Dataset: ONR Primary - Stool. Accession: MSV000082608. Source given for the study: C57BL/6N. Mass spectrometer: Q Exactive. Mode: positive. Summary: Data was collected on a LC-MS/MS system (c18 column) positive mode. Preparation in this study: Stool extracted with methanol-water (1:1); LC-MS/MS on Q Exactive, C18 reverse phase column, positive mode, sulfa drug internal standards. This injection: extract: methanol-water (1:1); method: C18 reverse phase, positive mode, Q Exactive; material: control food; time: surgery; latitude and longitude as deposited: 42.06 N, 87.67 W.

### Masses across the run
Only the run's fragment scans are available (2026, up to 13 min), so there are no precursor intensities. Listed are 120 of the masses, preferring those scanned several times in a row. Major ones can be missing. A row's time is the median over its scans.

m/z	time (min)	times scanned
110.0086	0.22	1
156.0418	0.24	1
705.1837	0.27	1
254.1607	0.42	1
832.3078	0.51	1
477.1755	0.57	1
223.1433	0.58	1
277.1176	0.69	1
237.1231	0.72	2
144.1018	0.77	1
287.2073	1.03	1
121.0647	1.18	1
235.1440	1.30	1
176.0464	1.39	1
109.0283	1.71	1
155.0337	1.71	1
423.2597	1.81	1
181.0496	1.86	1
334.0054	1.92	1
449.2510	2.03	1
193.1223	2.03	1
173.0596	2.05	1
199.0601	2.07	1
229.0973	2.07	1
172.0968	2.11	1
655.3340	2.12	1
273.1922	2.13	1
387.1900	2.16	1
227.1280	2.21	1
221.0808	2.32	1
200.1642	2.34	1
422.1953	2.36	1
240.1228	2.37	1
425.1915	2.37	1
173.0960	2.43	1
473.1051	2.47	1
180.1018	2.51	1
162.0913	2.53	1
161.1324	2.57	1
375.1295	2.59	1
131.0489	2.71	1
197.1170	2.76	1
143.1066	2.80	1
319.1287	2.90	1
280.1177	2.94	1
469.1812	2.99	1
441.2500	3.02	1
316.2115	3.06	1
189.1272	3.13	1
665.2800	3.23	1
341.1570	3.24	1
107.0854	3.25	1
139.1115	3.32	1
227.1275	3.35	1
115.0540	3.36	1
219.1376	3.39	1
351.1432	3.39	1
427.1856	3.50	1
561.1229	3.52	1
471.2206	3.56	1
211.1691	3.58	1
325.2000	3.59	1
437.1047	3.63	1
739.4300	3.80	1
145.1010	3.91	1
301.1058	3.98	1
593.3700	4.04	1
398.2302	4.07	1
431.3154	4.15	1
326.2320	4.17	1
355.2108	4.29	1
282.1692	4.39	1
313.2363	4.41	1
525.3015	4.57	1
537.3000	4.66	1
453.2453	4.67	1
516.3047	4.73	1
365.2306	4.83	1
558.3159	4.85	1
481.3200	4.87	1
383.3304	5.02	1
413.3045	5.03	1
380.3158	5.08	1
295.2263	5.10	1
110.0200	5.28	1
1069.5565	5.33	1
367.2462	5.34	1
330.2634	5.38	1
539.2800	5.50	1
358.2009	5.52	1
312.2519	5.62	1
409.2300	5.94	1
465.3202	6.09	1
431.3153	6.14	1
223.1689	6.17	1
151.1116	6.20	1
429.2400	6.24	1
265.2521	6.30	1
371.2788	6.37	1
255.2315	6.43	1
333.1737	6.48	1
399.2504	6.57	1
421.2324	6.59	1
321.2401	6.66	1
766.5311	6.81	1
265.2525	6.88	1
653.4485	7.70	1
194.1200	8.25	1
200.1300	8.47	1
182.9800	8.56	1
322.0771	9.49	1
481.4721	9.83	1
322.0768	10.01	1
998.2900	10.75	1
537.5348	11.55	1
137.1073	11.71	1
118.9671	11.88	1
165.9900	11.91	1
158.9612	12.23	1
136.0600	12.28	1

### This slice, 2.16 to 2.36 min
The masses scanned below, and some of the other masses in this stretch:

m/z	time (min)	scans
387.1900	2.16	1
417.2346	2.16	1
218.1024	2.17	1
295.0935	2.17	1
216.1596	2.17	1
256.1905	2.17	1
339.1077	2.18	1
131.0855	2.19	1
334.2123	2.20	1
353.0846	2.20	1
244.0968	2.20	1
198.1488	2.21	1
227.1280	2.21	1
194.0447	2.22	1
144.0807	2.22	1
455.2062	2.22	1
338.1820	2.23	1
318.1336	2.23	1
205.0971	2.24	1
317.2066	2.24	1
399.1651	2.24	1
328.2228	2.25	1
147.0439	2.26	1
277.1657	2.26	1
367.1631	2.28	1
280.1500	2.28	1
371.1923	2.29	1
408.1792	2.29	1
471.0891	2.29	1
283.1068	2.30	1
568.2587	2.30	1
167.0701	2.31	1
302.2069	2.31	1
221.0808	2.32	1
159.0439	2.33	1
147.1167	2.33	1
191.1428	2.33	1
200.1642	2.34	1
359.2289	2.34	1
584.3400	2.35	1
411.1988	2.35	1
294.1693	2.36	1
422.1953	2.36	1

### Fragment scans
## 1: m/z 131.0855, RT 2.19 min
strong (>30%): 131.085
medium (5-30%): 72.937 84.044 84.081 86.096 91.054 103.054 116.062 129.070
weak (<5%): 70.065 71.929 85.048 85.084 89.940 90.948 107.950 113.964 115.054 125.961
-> Losses from the precursor: C2H4 to 103.054. By mass alone: 129.070 C10H9+, 115.054 C9H7+, 103.054 C8H7+, 91.054 C7H7+. Formula: undetermined. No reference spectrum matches.

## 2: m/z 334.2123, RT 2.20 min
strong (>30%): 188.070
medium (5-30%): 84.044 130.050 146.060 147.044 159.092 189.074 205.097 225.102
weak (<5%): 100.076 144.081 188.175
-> Ion formula probably C18H28N3O3+.
Peaks:
  m/z 84.044 C4H6NO+
  m/z 130.050 C5H8NO3+
  m/z 146.060 C9H8NO+
  m/z 147.044 C9H7O2+
  m/z 159.092 C10H11N2+
  m/z 188.070 C11H10NO2+
  m/z 205.097 C11H13N2O2+

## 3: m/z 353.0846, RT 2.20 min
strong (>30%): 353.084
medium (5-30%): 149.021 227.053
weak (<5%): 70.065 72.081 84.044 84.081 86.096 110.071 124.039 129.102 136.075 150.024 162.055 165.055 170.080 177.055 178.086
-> By mass alone: 129.102 C6H13N2O+, 124.039 C6H6NO2+, 110.071 C5H8N3+, 86.096 C5H12N+, 84.081 C5H10N+, 84.044 C4H6NO+, 72.081 C4H10N+, 70.065 C4H8N+. Formula: undetermined. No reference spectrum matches.

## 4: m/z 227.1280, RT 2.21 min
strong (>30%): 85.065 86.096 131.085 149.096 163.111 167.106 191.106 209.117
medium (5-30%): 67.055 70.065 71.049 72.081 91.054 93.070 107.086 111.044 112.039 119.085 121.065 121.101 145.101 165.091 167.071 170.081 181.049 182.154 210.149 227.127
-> Losses from the precursor: H2O to 209.117, 2 H2O to 191.106, C2H4O2 to 167.106, CH2O2 + H2O to 163.111. By mass alone: 170.081 C8H12NO3+, 167.071 C9H11O3+, 149.096 C10H13O+, 121.101 C9H13+, 121.065 C8H9O+, 119.085 C9H11+, 111.044 C6H7O2+, 107.086 C8H11+, 93.070 C7H9+, 91.054 C7H7+, 86.096 C5H12N+, 85.065 C5H9O+, 72.081 C4H10N+, 71.049 C4H7O+, 70.065 C4H8N+, 67.055 C5H7+. Formula: undetermined. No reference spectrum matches.

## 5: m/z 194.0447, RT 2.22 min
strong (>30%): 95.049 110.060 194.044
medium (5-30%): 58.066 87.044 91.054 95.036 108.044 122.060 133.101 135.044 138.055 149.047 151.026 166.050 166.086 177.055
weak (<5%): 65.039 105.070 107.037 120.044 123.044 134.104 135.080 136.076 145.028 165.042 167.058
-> [M+H-H2O]+ of C9H9NO5; best candidate, uncertain: DIMBOA, COc1ccc2c(c1)OC(O)C(=O)N2O.
Peaks:
  m/z 65.039 C5H5+
  m/z 91.054 C7H7+
  m/z 95.036 C5H5NO+•
  m/z 95.049 C6H7O+
  m/z 108.044 C6H6NO+
  m/z 110.060 C6H8NO+
  m/z 120.044 C7H6NO+
  m/z 122.060 C7H8NO+
  m/z 123.044 C7H7O2+
  m/z 135.044 C8H7O2+
  m/z 138.055 C7H8NO2+
  m/z 149.047 C8H7NO2+•
  m/z 151.026 C7H5NO3+•
  m/z 166.050 C8H8NO3+
  m/z 194.044 C9H8NO4+ (precursor)
Structure candidates for C9H9NO5 [M+H-H2O]+, most likely first:
  DIMBOA, COc1ccc2c(c1)OC(O)C(=O)N2O, p=59%
  none of these, p=41%

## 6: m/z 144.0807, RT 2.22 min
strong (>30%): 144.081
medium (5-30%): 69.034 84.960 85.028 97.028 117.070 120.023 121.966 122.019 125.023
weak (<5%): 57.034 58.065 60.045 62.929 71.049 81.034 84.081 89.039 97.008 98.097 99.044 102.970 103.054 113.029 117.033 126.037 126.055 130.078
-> Ion formula probably C10H10N+. The call may need more than this one scan.

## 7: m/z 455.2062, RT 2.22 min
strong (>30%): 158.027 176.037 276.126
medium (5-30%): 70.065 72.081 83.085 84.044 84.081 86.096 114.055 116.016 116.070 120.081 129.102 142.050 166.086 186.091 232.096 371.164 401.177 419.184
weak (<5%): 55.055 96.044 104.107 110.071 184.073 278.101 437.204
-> By mass alone: 166.086 C9H12NO2+, 142.050 C6H8NO3+, 129.102 C6H13N2O+, 120.081 C8H10N+, 116.070 C5H10NO2+, 114.055 C5H8NO2+, 86.096 C5H12N+, 84.081 C5H10N+, 84.044 C4H6NO+, 83.085 C6H11+, 72.081 C4H10N+, 70.065 C4H8N+. Formula candidates: C19H31N6O5S+ 0.09. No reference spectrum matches.

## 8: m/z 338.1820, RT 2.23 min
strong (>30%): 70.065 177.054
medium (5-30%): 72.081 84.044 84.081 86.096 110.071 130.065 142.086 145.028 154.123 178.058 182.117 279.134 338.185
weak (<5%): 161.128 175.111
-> By mass alone: 154.123 C9H16NO+, 142.086 C7H12NO2+, 130.065 C9H8N+, 110.071 C5H8N3+, 86.096 C5H12N+, 84.081 C5H10N+, 84.044 C4H6NO+, 72.081 C4H10N+, 70.065 C4H8N+. Formula candidates: C15H24N5O4+ 0.44. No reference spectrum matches.

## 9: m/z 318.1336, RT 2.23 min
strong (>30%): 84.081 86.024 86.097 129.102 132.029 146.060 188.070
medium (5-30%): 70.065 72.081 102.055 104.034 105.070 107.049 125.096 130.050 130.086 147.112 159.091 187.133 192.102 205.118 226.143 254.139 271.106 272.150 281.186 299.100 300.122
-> Ion formula probably C17H20NO5+. This scan alone may not settle the call.
Peaks:
  m/z 70.065 C4H8N+
  m/z 72.081 C4H10N+
  m/z 84.081 C5H10N+
  m/z 86.024 C3H4NO2+
  m/z 86.097 C5H12N+
  m/z 102.055 C4H8NO2+
  m/z 104.034 C3H6NO3+
  m/z 105.070 C8H9+
  m/z 107.049 C7H7O+
  m/z 125.096 C8H13O+
  m/z 130.050 C5H8NO3+
  m/z 130.086 C6H12NO2+
  m/z 132.029 C4H6NO4+
  m/z 146.060 C9H8NO+
  m/z 188.070 C11H10NO2+
  m/z 192.102 C11H14NO2+

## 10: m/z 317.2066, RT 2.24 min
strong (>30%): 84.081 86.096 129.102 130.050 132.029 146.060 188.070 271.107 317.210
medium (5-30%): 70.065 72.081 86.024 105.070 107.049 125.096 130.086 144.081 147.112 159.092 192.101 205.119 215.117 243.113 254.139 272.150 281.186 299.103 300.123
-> Likely formula C15H28N2O5 ([M+H]+, ion C15H29N2O5+).
Peaks:
  m/z 70.065 C4H8N+
  m/z 72.081 C4H10N+
  m/z 84.081 C5H10N+
  m/z 86.024 C3H4NO2+
  m/z 86.096 C5H12N+
  m/z 105.070 C8H9+
  m/z 107.049 C7H7O+
  m/z 125.096 C8H13O+
  m/z 129.102 C6H13N2O+
  m/z 130.050 C5H8NO3+
  m/z 130.086 C6H12NO2+
  m/z 132.029 C4H6NO4+
  m/z 144.081 C10H10N+
  m/z 146.060 C9H8NO+
  m/z 147.112 C6H15N2O2+
  m/z 159.092 C10H11N2+
  m/z 205.119 C8H17N2O4+
  m/z 215.117 C13H15N2O+
  m/z 254.139 C13H20NO4+
  m/z 272.150 C13H22NO5+
  m/z 281.186 C15H25N2O3+
  m/z 317.210 C15H29N2O5+ (precursor)
Structure candidates for C15H28N2O5 [M+H]+, most likely first:
  9-[[(1S)-5-amino-1-carboxypentyl]amino]-9-oxononanoic acid, NCCCCC(NC(=O)CCCCCCCC(=O)O)C(=O)O (in silico), p=13%
  none of these, p=87%

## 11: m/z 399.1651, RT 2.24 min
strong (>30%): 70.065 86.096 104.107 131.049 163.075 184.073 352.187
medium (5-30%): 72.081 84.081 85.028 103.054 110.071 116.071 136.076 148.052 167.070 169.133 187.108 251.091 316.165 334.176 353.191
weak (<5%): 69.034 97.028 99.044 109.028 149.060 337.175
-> By mass alone: 167.070 C9H11O3+, 136.076 C8H10NO+, 116.071 C5H10NO2+, 110.071 C5H8N3+, 104.107 C5H14NO+, 103.054 C8H7+, 86.096 C5H12N+, 85.028 C4H5O2+, 84.081 C5H10N+, 72.081 C4H10N+, 70.065 C4H8N+. Formula candidates: C20H23N4O5+ 0.08. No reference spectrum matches.

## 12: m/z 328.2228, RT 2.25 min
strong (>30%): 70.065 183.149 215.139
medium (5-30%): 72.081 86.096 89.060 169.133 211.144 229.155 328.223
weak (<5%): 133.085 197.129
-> Likely formula C16H29N3O4 ([M+H]+, ion C16H30N3O4+).
Peaks:
  m/z 70.065 C4H8N+
  m/z 72.081 C4H10N+
  m/z 86.096 C5H12N+
  m/z 169.133 C9H17N2O+
  m/z 183.149 C10H19N2O+
  m/z 197.129 C10H17N2O2+
  m/z 211.144 C11H19N2O2+
  m/z 215.139 C10H19N2O3+
  m/z 229.155 C11H21N2O3+
  m/z 328.223 C16H30N3O4+ (precursor)
Structure candidates for C16H29N3O4 [M+H]+, most likely first:
  Ile-Pro-Val, CCC(C)C(N)C(=O)N1CCCC1C(=O)NC(C(=O)O)C(C)C, p=28%
  Leu-Pro-Val, CC(C)CC(N)C(=O)N1CCCC1C(=O)NC(C(=O)O)C(C)C, p=10%
  CCC(C)C(NC(=O)C1CCCN1C(=O)C(N)C(C)C)C(=O)O, p=3%
  none of these, p=59%

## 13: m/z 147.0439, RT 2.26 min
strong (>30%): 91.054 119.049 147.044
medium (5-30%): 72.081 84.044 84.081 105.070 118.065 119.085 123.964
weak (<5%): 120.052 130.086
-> Losses from the precursor: CO to 119.049. By mass alone: 91.054 C7H7+, 84.081 C5H10N+, 84.044 C4H6NO+, 72.081 C4H10N+. Formula: undetermined. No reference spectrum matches.

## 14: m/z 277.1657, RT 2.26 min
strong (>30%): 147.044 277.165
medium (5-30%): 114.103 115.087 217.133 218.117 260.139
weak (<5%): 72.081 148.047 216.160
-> Level 3: C14H20N4O2 | [M+H]+ | Coumaroyl agmatine or isomer | NC(N)=NCCCCNC(=O)C=Cc1ccc(O)cc1.
Peaks:
  m/z 72.081 C4H10N+
  m/z 114.103 C5H12N3+
  m/z 115.087 C5H11N2O+
  m/z 147.044 C9H7O2+
  m/z 217.133 C13H17N2O+
  m/z 218.117 C13H16NO2+
  m/z 260.139 C14H18N3O2+
  m/z 277.165 C14H21N4O2+ (precursor)

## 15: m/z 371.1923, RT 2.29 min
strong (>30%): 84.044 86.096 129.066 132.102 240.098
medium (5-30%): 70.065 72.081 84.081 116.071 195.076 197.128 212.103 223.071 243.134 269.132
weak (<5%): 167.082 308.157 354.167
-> Likely formula C16H26N4O6 ([M+H]+, ion C16H27N4O6+).
Peaks:
  m/z 70.065 C4H8N+
  m/z 72.081 C4H10N+
  m/z 84.044 C4H6NO+
  m/z 84.081 C5H10N+
  m/z 86.096 C5H12N+
  m/z 116.071 C5H10NO2+
  m/z 129.066 C5H9N2O2+
  m/z 132.102 C6H14NO2+
  m/z 167.082 C8H11N2O2+
  m/z 195.076 C9H11N2O3+
  m/z 197.128 C10H17N2O2+
  m/z 212.103 C9H14N3O3+
  m/z 223.071 C10H11N2O4+
  m/z 240.098 C10H14N3O4+
  m/z 243.134 C11H19N2O4+
Structure candidates for C16H26N4O6 [M+H]+, most likely first:
  CC(C)CC(NC(=O)C(CCC(N)=O)NC(=O)C1CCC(=O)N1)C(=O)O (in silico), p=9%
  CCC(C)C(NC(=O)C(CCC(N)=O)NC(=O)C1CCC(=O)N1)C(=O)O (in silico), p=3%
  none of these, p=88%

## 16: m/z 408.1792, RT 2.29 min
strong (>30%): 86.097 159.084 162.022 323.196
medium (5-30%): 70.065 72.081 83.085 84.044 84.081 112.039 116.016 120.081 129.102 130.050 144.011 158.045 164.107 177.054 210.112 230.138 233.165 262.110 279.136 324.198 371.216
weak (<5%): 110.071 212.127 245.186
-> Likely formula C16H29N3O7S ([M+H]+, ion C16H30N3O7S+). Likely class: Carboxylic acids and derivatives.
Peaks:
  m/z 70.065 C4H8N+
  m/z 72.081 C4H10N+
  m/z 83.085 C6H11+
  m/z 84.044 C4H6NO+
  m/z 84.081 C5H10N+
  m/z 86.097 C5H12N+
  m/z 110.071 C5H8N3+
  m/z 112.039 C5H6NO2+
  m/z 116.016 C4H6NOS+
  m/z 120.081 C8H10N+
  m/z 129.102 C6H13N2O+
  m/z 130.050 C5H8NO3+
  m/z 144.011 C5H6NO2S+
  m/z 158.045 C6H8NO4+
  m/z 159.084 C8H15OS+
  m/z 162.022 C5H8NO3S+
  m/z 164.107 C10H14NO+
  m/z 177.054 C10H9O3+
  m/z 210.112 C11H16NO3+
  m/z 212.127 C11H18NO3+
  m/z 230.138 C11H20NO4+
  m/z 233.165 C14H21N2O+
  m/z 245.186 C12H25N2O3+
  m/z 262.110 C11H20NO4S+

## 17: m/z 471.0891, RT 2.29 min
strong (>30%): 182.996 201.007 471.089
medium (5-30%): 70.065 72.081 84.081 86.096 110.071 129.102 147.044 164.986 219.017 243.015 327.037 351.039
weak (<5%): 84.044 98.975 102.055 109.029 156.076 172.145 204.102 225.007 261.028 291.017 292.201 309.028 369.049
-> By mass alone: 129.102 C6H13N2O+, 110.071 C5H8N3+, 109.029 C6H5O2+, 86.096 C5H12N+, 84.081 C5H10N+, 84.044 C4H6NO+, 72.081 C4H10N+, 70.065 C4H8N+. Formula: undetermined. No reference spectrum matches.

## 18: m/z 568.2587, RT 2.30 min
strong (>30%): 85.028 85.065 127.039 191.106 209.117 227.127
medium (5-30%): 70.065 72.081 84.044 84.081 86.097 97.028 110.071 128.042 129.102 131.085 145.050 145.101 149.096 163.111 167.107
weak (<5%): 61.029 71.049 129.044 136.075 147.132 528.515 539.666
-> Ion formula C24H42NO14+; adduct and structure open.
Peaks:
  m/z 71.049 C4H7O+
  m/z 85.028 C4H5O2+
  m/z 85.065 C5H9O+
  m/z 97.028 C5H5O2+
  m/z 127.039 C6H7O3+
  m/z 131.085 C10H11+
  m/z 145.050 C6H9O4+
  m/z 145.101 C11H13+
  m/z 149.096 C10H13O+
  m/z 163.111 C11H15O+
  m/z 167.107 C10H15O2+
  m/z 191.106 C12H15O2+
  m/z 209.117 C12H17O3+
  m/z 227.127 C12H19O4+

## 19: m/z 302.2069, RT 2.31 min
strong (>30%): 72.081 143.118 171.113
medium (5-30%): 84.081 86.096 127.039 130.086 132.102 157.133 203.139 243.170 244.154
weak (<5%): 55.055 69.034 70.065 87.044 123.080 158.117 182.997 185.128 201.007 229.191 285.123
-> Likely formula C14H27N3O4 ([M+H]+, ion C14H28N3O4+).
Peaks:
  m/z 55.055 C4H7+
  m/z 69.034 C4H5O+
  m/z 70.065 C4H8N+
  m/z 72.081 C4H10N+
  m/z 84.081 C5H10N+
  m/z 86.096 C5H12N+
  m/z 123.080 C8H11O+
  m/z 127.039 C6H7O3+
  m/z 130.086 C6H12NO2+
  m/z 132.102 C6H14NO2+
  m/z 143.118 C7H15N2O+
  m/z 157.133 C8H17N2O+
  m/z 171.113 C8H15N2O2+
  m/z 203.139 C9H19N2O3+
  m/z 229.191 C12H25N2O2+
  m/z 243.170 C12H23N2O3+
  m/z 244.154 C12H22NO4+
Structure candidates for C14H27N3O4 [M+H]+, most likely first:
  Ala-Val-Ile, CCC(C)C(NC(=O)C(NC(=O)C(C)N)C(C)C)C(=O)O, p=17%
  Ala-Val-Leu, CC(C)CC(NC(=O)C(NC(=O)C(C)N)C(C)C)C(=O)O, p=12%
  none of these, p=71%

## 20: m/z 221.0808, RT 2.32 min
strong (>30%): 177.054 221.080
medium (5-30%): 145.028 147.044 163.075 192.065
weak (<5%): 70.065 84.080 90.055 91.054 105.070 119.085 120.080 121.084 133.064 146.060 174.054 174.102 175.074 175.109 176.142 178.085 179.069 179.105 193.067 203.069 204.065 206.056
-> By mass alone: 84.080 C5H10N+, 70.065 C4H8N+. Formula: undetermined. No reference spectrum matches.

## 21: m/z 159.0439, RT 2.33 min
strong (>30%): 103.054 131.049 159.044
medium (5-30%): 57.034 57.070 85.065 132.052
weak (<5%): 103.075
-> Ion formula C10H7O2+; adduct and structure open.
Peaks:
  m/z 103.054 C8H7+
  m/z 131.049 C9H7O+
  m/z 159.044 C10H7O2+ (precursor)

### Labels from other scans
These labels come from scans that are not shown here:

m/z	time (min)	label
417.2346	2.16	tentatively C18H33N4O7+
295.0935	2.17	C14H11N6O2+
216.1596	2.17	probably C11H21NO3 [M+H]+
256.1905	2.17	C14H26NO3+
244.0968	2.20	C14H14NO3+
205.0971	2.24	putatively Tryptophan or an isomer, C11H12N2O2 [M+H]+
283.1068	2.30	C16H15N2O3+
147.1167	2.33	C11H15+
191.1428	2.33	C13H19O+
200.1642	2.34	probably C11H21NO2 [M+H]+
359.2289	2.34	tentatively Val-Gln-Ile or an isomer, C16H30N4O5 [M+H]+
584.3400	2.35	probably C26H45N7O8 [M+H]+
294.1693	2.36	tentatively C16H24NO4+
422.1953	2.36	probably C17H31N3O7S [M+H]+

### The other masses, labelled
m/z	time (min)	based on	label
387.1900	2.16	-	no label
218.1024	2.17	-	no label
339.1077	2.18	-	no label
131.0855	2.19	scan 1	no label
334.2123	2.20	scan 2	tentatively C18H28N3O3+
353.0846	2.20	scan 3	no label
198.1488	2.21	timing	probably [M+H-H2O]+ of the molecule that gives 216.1596 (C11H21NO3)
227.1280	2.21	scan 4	no label
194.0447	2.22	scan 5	tentatively DIMBOA, C9H9NO5 [M+H-H2O]+
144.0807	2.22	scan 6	tentatively C10H10N+
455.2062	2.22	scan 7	no label
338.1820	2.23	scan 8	no label
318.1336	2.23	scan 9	tentatively C17H20NO5+
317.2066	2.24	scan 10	probably C15H28N2O5 [M+H]+
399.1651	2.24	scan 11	no label
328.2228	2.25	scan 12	probably C16H29N3O4 [M+H]+
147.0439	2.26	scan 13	no label
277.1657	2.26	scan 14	tentatively Coumaroyl agmatine or an isomer, C14H20N4O2 [M+H]+
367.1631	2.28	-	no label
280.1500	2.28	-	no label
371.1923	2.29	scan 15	probably C16H26N4O6 [M+H]+
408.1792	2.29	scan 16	probably C16H29N3O7S [M+H]+
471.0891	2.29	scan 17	no label
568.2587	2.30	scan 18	C24H42NO14+
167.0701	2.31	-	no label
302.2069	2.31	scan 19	probably C14H27N3O4 [M+H]+
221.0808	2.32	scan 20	no label
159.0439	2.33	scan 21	C10H7O2+
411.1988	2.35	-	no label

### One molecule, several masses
- At 2.17 min, 2 masses probably come from one molecule, C11H21NO3: 216.1596 [M+H]+ and 198.1488 [M+H-H2O]+.